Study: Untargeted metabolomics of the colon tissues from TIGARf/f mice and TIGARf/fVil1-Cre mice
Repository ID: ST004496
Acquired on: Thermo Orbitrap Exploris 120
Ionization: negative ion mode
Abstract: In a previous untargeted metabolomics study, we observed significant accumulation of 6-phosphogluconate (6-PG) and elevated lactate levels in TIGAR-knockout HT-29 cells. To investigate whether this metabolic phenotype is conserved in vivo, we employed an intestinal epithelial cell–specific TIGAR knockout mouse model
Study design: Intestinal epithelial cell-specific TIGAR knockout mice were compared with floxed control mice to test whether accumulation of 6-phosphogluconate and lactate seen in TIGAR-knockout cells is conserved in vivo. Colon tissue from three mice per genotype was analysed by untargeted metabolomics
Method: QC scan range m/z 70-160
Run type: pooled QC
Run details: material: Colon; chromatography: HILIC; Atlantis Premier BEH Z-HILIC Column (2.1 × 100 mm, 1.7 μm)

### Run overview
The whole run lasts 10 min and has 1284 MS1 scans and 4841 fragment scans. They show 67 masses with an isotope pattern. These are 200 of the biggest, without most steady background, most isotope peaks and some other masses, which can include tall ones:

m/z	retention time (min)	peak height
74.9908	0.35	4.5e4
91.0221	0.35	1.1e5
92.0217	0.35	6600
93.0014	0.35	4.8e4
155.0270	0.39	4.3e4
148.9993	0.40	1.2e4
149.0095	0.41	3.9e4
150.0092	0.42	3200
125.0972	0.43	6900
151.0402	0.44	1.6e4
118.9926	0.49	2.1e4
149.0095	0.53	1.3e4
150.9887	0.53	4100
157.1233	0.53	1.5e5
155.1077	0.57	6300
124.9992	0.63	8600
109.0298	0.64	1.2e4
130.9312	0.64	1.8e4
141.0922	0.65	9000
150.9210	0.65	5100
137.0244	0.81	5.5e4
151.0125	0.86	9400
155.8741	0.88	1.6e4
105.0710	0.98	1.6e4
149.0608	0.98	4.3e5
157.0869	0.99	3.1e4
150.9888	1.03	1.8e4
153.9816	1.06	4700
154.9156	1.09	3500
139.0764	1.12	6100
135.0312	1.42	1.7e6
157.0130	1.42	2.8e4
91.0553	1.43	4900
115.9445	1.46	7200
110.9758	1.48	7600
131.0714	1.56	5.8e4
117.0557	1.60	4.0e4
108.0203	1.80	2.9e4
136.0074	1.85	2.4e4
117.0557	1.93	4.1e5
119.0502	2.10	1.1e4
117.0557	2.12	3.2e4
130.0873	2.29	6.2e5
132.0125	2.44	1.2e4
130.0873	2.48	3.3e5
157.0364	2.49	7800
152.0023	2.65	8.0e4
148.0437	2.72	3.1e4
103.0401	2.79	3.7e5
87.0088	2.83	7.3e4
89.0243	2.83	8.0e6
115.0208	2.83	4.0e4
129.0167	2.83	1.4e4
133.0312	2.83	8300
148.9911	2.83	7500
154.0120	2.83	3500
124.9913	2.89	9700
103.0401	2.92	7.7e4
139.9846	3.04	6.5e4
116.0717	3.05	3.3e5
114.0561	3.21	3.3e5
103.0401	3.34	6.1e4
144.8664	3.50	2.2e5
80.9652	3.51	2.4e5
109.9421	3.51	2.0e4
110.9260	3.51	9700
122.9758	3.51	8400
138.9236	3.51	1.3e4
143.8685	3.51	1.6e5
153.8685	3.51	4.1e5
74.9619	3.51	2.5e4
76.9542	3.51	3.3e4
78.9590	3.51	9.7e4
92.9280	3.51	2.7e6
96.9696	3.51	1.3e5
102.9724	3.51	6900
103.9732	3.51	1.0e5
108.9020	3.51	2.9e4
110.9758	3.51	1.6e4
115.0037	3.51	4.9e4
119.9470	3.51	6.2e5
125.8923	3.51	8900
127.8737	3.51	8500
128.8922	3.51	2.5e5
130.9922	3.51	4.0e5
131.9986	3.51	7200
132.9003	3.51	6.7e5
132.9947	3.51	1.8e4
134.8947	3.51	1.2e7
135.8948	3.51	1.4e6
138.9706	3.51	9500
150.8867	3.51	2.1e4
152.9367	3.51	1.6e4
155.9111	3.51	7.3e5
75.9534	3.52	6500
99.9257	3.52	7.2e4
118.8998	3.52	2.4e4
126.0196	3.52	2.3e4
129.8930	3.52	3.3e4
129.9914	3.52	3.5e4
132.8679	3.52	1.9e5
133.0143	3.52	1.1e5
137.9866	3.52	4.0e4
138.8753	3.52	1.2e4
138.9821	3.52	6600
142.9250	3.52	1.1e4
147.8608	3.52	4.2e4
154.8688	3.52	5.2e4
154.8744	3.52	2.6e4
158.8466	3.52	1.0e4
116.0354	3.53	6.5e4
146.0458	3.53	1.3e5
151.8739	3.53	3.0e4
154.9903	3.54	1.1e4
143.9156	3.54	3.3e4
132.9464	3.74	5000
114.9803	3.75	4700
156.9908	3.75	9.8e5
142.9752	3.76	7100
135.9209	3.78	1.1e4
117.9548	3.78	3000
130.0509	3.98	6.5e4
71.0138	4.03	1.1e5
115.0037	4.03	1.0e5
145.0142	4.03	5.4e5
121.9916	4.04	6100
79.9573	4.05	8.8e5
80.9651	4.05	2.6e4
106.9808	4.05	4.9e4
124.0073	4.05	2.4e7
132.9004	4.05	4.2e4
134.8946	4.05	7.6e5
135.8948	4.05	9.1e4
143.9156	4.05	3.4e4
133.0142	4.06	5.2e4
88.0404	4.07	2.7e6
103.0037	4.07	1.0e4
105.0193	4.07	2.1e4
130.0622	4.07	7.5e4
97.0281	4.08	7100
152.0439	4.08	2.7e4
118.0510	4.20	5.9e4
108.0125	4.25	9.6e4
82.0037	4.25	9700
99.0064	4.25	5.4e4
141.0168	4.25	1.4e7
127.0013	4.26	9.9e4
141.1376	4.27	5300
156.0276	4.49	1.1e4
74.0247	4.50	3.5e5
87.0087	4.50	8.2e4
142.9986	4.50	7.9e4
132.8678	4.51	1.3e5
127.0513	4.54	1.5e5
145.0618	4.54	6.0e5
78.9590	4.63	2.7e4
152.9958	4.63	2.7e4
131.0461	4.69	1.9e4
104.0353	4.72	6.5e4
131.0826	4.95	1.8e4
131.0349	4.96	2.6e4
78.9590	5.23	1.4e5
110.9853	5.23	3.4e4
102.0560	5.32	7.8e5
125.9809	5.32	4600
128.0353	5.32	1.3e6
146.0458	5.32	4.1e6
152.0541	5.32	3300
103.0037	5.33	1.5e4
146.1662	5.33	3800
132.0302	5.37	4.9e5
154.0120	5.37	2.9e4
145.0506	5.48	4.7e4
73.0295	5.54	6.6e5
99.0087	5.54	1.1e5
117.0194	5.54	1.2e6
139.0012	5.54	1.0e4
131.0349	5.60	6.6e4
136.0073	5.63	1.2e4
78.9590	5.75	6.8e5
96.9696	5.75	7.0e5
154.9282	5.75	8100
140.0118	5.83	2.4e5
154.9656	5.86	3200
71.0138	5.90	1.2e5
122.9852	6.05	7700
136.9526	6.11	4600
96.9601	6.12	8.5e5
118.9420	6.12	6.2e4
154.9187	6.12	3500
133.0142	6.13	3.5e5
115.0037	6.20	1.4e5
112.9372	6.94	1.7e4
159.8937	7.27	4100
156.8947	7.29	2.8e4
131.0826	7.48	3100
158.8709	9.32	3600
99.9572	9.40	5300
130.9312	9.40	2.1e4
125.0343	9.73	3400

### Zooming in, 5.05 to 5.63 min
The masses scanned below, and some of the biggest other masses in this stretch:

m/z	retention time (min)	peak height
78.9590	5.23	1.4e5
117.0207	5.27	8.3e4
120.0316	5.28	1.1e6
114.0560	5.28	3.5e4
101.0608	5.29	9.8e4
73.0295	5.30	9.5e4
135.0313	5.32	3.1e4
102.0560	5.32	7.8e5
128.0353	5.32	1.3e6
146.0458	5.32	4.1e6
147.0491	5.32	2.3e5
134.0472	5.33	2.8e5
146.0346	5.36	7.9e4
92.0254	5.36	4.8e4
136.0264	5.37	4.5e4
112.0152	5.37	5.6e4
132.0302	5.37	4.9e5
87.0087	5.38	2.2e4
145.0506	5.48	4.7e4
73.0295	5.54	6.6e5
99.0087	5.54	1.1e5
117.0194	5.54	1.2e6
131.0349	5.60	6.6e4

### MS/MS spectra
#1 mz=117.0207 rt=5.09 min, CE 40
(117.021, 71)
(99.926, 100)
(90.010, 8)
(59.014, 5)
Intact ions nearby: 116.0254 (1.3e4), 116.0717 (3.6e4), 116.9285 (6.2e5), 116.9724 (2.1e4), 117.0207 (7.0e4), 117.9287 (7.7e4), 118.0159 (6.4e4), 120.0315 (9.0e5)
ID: Reads as inorganic or metal-containing ion. This scan alone may not settle the call. The spectrum may be mixed.

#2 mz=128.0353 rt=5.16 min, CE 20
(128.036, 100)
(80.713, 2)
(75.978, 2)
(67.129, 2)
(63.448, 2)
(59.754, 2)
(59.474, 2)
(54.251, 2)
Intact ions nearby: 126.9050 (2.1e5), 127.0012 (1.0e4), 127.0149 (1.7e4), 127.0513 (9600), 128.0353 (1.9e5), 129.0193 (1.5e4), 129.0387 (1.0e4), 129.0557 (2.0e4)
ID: Tentative composition C5H6NO3-. This ion alone may not settle the call.

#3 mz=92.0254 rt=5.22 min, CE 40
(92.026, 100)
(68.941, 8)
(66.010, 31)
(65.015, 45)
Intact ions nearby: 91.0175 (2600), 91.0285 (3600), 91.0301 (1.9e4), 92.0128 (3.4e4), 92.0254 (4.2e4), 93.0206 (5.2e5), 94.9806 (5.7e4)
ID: Ion C4H2N3-, likely [M-H]- of C4H3N3; structure open.

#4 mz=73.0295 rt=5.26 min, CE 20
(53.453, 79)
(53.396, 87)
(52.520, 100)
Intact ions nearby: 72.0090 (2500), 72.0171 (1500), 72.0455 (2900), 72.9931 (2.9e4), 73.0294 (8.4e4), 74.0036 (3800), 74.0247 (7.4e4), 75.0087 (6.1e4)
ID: Composition C3H5O2-; not identified further. Possibly formed in the source. Some main peaks are unassigned, so the spectrum may be mixed.

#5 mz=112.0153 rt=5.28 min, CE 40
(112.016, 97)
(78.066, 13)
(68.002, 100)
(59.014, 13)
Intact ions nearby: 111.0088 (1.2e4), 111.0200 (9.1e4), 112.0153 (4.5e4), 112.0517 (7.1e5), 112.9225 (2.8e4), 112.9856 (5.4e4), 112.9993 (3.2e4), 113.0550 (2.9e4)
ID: Composition C3H2N3O2-; not identified further.
Candidates for C3H3N3O2 [M-H]-, with the chance of each: Nitroimidazole, O=[N+]([O-])c1ncc[nH]1 (26%) | 5-nitro-1H-imidazole, O=[N+]([O-])c1cnc[nH]1 (3%) | something else (71%)

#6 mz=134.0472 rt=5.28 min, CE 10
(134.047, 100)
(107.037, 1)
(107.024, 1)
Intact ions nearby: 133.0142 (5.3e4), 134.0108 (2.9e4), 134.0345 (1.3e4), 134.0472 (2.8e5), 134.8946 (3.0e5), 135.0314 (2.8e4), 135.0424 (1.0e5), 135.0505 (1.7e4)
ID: Composition C5H4N5-; not identified further.

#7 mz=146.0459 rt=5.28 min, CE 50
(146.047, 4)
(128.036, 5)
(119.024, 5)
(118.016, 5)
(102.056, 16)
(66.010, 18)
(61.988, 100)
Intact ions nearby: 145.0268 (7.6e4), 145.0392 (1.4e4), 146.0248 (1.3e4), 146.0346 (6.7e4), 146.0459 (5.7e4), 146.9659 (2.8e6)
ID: Composition C5H8NO4-; not identified further. Class: Carboxylic acids and derivatives.

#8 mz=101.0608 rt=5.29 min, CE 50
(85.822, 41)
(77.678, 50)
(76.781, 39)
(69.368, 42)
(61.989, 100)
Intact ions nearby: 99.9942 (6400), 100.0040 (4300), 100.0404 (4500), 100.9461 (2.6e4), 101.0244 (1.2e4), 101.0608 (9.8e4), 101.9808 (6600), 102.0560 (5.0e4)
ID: Tentative composition C5H9O2-. This scan alone may not settle the call. Some main peaks are unassigned, so the spectrum may be mixed.

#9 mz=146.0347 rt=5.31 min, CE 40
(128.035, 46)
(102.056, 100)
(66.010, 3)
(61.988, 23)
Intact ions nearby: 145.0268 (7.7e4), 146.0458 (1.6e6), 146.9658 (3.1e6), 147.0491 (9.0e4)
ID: No annotation. The spectrum may be mixed.

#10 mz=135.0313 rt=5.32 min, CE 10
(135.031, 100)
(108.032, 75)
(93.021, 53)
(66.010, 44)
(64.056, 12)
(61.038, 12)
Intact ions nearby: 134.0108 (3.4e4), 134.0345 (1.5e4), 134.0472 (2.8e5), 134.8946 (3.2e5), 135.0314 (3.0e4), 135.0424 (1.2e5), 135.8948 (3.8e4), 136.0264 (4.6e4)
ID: Losses from the precursor: C2H2O to 93.021. Composition C5H3N4O-; not identified further. The spectrum may be mixed.

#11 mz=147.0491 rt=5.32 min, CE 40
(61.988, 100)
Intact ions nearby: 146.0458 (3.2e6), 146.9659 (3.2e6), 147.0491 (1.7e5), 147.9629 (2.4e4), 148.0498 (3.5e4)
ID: Composition C5H8NO4-; not identified further. Class: Carboxylic acids and derivatives. The selected precursor is its M+1 isotope peak. The spectrum may be mixed.

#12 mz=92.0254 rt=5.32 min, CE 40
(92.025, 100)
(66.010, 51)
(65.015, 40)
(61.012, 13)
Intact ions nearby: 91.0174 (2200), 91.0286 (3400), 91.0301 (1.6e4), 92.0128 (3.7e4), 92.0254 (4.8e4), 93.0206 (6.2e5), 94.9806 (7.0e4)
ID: Ion C4H2N3-, likely [M-H]- of C4H3N3; structure open.

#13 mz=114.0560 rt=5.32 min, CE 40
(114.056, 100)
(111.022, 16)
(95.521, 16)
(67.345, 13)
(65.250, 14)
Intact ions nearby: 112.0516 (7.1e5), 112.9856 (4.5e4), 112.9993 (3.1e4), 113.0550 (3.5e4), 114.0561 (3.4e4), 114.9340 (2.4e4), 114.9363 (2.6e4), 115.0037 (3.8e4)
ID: Tentative composition C5H8NO2-. This ion alone may not settle the call.

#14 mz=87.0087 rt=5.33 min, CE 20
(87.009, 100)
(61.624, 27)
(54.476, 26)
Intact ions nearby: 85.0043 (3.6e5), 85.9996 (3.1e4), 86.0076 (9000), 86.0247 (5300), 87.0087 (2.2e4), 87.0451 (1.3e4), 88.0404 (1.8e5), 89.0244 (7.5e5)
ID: Tentative composition C3H3O3-. This ion alone may not settle the call.

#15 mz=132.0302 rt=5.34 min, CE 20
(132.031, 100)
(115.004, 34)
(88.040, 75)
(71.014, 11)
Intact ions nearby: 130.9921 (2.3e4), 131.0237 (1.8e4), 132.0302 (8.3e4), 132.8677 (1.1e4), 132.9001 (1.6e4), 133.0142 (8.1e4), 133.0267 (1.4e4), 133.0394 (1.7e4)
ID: Aspartic acid, NC(CC(=O)O)C(=O)O; C4H7NO4, [M-H]-. No standard was run. Class: Carboxylic acids and derivatives.
Candidates for C4H7NO4 [M-H]-, with the chance of each: Aspartic acid, NC(CC(=O)O)C(=O)O (97%) | something else (3%)

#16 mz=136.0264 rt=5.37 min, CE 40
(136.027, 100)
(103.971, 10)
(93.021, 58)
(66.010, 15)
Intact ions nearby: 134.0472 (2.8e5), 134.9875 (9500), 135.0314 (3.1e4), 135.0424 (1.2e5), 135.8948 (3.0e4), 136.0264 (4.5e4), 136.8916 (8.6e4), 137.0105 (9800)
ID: Ion C4H2N5O-, likely [M-H]- of C4H3N5O; structure open.

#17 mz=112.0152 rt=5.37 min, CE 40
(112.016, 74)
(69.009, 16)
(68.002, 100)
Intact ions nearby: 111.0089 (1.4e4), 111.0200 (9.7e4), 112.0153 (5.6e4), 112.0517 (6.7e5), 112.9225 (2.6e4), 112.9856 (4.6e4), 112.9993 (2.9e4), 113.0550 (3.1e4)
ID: Ion C3H2N3O2-, likely [M-H]- of C3H3N3O2; structure open.

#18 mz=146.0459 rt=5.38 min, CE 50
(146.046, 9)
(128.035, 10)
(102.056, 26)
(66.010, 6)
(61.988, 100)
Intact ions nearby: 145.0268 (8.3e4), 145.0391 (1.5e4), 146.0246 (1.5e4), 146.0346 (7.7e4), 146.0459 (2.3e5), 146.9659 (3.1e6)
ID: Peaks explained: 128.035 C5H6NO3-, 102.056 C4H8NO2-. Composition C5H8NO4-; not identified further. Class: Carboxylic acids and derivatives.

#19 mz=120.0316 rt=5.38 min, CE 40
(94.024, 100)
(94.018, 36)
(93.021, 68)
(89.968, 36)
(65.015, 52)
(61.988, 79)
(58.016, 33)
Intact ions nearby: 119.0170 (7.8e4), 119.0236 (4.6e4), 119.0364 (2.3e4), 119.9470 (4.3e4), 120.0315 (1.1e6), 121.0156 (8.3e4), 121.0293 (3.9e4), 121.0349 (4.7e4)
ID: Losses from the precursor: HCN to 93.021. Tentative composition C4H2N5-. Some main peaks are unassigned, so the spectrum may be mixed.

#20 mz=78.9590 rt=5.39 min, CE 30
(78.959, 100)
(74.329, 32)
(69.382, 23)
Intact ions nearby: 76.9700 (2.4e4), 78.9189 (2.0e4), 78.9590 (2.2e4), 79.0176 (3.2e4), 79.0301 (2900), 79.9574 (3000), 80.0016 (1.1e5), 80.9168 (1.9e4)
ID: Composition O3P-; not identified further. Possibly formed in the source. The spectrum may be mixed.

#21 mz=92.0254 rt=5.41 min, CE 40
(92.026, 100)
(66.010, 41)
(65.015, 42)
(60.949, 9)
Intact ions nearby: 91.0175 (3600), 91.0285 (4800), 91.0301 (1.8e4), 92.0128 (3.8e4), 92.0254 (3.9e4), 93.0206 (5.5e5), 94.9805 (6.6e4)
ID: Ion C4H2N3-, likely [M-H]- of C4H3N3; structure open.

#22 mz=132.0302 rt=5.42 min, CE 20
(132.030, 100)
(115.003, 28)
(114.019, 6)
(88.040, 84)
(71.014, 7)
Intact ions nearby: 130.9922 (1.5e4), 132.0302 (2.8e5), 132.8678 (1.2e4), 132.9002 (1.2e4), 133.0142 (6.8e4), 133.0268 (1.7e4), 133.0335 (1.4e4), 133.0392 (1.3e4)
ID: Assigned ions: 115.003 C4H3O4-, 88.040 C3H6NO2-. Aspartic acid, NC(CC(=O)O)C(=O)O; C4H7NO4, [M-H]-. No standard was run. Class: Carboxylic acids and derivatives.
Candidates for C4H7NO4 [M-H]-, with the chance of each: Aspartic acid, NC(CC(=O)O)C(=O)O (97%) | something else (3%)

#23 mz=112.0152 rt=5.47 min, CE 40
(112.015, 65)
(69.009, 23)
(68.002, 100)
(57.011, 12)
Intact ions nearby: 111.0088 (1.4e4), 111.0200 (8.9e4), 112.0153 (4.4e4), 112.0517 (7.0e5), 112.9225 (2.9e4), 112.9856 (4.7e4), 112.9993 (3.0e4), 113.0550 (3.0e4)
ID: Ion C3H2N3O2-, likely [M-H]- of C3H3N3O2; structure open.
Candidates for C3H3N3O2 [M-H]-, with the chance of each: Nitroimidazole, O=[N+]([O-])c1ncc[nH]1 (26%) | 2H-1,2,4-triazine-3,5-dione, O=c1cn[nH]c(=O)[nH]1 (6%) | 5-nitro-1H-imidazole, O=[N+]([O-])c1cnc[nH]1 (5%) | something else (63%)

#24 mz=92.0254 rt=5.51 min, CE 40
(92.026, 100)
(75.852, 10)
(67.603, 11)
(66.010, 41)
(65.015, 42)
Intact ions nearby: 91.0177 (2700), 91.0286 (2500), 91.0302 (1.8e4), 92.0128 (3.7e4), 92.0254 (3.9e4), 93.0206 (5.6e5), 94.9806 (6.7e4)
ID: Losses from the precursor: HCN to 65.015. Ion C4H2N3-, likely [M-H]- of C4H3N3; structure open. The spectrum may be mixed.

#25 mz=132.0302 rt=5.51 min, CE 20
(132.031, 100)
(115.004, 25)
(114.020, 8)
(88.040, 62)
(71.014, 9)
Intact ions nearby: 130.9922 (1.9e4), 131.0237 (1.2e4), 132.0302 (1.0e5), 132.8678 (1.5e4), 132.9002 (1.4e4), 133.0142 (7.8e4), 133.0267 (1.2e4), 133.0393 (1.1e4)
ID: Aspartic acid, NC(CC(=O)O)C(=O)O; C4H7NO4, [M-H]-. No standard was run. Class: Carboxylic acids and derivatives.
Candidates for C4H7NO4 [M-H]-, with the chance of each: Aspartic acid, NC(CC(=O)O)C(=O)O (97%) | something else (3%)

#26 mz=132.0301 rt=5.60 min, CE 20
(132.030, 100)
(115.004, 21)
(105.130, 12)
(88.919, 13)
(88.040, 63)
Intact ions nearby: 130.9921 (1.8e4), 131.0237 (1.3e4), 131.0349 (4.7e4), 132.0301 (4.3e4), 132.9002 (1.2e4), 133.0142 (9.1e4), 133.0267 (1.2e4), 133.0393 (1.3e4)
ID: Assigned ions: 115.004 C4H3O4-, 88.040 C3H6NO2-. Composition C4H6NO4-; not identified further. Class: Carboxylic acids and derivatives.

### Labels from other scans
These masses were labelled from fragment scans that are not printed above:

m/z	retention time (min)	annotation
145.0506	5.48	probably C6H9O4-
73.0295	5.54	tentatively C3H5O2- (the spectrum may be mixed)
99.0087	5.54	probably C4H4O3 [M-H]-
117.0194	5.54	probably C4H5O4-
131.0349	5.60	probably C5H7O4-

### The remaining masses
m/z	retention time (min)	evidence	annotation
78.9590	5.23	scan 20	probably O3P- (the spectrum may be mixed)
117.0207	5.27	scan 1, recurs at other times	probably an inorganic or metal-containing ion (perhaps background, or a peak's tail)
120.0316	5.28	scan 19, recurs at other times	tentatively C4H2N5- (the spectrum may be mixed) (perhaps background, or a peak's tail)
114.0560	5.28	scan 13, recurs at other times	tentatively C5H8NO2- (perhaps background, or a peak's tail)
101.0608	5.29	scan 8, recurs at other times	tentatively C5H9O2- (the spectrum may be mixed) (perhaps background, or a peak's tail)
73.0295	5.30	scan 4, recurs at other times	probably C3H5O2- (the spectrum may be mixed) (perhaps background, or a peak's tail)
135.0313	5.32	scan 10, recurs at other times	probably C5H3N4O- (the spectrum may be mixed) (perhaps background, or a peak's tail)
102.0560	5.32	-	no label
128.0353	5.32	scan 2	tentatively C5H6NO3-
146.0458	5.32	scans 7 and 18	C5H8NO4-
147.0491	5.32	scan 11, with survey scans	probably an isotope peak of 146.0458
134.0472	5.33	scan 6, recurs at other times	C5H4N5- (perhaps background, or a peak's tail)
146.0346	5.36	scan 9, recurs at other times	no label (perhaps background, or a peak's tail)
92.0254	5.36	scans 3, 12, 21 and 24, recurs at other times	probably C4H3N3 [M-H]- (perhaps background, or a peak's tail)
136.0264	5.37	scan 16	probably C4H3N5O [M-H]-
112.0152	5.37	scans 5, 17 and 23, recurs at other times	probably C3H3N3O2 [M-H]- (perhaps background, or a peak's tail)
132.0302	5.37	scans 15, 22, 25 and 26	Aspartic acid, C4H7NO4 [M-H]-
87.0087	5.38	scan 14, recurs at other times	tentatively C3H3O3- (perhaps background, or a peak's tail)